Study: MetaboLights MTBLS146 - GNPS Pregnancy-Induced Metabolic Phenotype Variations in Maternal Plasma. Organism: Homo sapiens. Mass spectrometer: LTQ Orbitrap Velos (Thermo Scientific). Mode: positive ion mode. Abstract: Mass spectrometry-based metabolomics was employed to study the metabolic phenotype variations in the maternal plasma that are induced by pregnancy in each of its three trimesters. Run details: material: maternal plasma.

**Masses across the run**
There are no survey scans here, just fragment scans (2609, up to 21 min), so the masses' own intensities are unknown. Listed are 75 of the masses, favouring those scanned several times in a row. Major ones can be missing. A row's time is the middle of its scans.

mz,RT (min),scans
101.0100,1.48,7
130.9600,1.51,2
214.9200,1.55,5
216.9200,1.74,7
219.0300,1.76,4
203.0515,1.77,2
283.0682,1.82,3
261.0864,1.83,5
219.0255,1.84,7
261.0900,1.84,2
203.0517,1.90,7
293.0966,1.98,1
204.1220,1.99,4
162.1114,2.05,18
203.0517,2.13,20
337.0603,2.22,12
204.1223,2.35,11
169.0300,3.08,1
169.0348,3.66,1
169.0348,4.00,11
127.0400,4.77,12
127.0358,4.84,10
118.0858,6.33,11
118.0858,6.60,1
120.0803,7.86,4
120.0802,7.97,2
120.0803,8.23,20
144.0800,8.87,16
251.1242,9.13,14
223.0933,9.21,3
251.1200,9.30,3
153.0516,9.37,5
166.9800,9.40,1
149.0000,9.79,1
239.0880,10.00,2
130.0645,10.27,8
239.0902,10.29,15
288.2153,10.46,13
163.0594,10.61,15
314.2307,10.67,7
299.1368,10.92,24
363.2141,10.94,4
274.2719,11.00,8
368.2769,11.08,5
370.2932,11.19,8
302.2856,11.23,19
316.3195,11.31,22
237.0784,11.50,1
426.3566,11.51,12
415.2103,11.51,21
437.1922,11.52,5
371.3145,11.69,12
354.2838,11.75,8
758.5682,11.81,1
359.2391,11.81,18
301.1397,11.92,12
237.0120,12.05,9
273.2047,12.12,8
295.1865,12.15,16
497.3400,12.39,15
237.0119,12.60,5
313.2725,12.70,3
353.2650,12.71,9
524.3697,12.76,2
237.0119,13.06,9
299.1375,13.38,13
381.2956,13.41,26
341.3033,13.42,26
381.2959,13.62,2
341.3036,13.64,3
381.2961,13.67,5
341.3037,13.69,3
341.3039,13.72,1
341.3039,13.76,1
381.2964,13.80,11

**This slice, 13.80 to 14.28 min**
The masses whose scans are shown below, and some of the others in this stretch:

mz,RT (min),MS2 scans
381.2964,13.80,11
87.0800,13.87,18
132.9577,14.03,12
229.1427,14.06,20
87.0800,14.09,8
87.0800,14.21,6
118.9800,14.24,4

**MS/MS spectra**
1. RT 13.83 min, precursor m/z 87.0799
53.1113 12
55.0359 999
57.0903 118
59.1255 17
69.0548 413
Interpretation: Composition C5H11O+; not identified further. This scan alone may not settle the call. Some main peaks are unassigned, so the spectrum may be mixed.

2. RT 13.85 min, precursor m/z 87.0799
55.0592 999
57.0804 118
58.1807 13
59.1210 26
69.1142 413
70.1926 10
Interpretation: Composition C5H11O+; not identified further. This scan alone may not settle the call. Some main peaks are unassigned, so the spectrum may be mixed.

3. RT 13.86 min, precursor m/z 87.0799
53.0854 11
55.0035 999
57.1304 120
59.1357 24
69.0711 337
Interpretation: Best ion formula, uncertain: C5H11O+. This scan alone may not settle the call. Some main peaks are unassigned, so the spectrum may be mixed.

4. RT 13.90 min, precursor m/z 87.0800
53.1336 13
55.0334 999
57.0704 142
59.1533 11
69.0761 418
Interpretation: Composition C5H11O+; not identified further. This scan alone may not settle the call. Some main peaks are unassigned, so the spectrum may be mixed.

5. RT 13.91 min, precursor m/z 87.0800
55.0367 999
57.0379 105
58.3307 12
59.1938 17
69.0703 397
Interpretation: Composition C5H11O+; not identified further. This scan alone may not settle the call. Some main peaks are unassigned, so the spectrum may be mixed.

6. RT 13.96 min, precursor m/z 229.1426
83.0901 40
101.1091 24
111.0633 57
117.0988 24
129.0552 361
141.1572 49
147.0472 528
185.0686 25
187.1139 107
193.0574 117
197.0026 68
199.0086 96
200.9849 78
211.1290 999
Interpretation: Best ion formula, uncertain: C12H21O4+. This scan alone may not settle the call.

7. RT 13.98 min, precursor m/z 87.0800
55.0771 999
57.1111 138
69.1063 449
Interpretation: Best ion formula, uncertain: C5H11O+. This scan alone may not settle the call. Some main peaks are unassigned, so the spectrum may be mixed.

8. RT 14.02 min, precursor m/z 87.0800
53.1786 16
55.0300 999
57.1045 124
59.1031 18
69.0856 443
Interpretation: Composition C5H11O+; not identified further. This scan alone may not settle the call. Some main peaks are unassigned, so the spectrum may be mixed.

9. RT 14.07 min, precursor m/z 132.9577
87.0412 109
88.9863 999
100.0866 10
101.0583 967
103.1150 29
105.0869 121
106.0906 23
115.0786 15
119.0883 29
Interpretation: Reads as inorganic or metal-containing ion. This scan alone may not settle the call.

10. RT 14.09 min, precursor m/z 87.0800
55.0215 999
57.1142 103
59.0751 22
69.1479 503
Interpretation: Best ion formula, uncertain: C5H11O+. This scan alone may not settle the call. Some main peaks are unassigned, so the spectrum may be mixed.

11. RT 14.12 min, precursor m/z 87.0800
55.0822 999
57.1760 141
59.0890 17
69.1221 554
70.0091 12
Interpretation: Best ion formula, uncertain: C5H11O+. This scan alone may not settle the call. Some main peaks are unassigned, so the spectrum may be mixed.

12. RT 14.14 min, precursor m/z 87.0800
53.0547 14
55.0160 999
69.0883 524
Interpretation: Best ion formula, uncertain: C5H11O+. This scan alone may not settle the call. Some main peaks are unassigned, so the spectrum may be mixed.

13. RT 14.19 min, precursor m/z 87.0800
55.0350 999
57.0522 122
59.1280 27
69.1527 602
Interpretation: Best ion formula, uncertain: C5H11O+. This scan alone may not settle the call. Some main peaks are unassigned, so the spectrum may be mixed.

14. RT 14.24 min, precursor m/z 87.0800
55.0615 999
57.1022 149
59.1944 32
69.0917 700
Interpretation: Composition C5H11O+; not identified further. This scan alone may not settle the call. Some main peaks are unassigned, so the spectrum may be mixed.

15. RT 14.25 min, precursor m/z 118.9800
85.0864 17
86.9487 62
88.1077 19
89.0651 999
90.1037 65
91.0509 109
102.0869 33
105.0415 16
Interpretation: Reads as inorganic or metal-containing ion. This scan alone may not settle the call.

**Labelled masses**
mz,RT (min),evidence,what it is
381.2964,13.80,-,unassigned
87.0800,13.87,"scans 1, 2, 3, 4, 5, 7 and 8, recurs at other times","probably C5H11O+ (the spectrum may be mixed) (perhaps background, or a peak's tail)"
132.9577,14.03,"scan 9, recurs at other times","probably an inorganic or metal-containing ion (perhaps background, or a peak's tail)"
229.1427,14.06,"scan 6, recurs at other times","tentatively C12H21O4+ (perhaps background, or a peak's tail)"
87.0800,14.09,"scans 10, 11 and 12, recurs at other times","tentatively C5H11O+ (the spectrum may be mixed) (perhaps background, or a peak's tail)"
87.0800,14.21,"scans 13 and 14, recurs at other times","tentatively C5H11O+ (the spectrum may be mixed) (perhaps background, or a peak's tail)"
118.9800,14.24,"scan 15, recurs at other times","probably an inorganic or metal-containing ion (perhaps background, or a peak's tail)"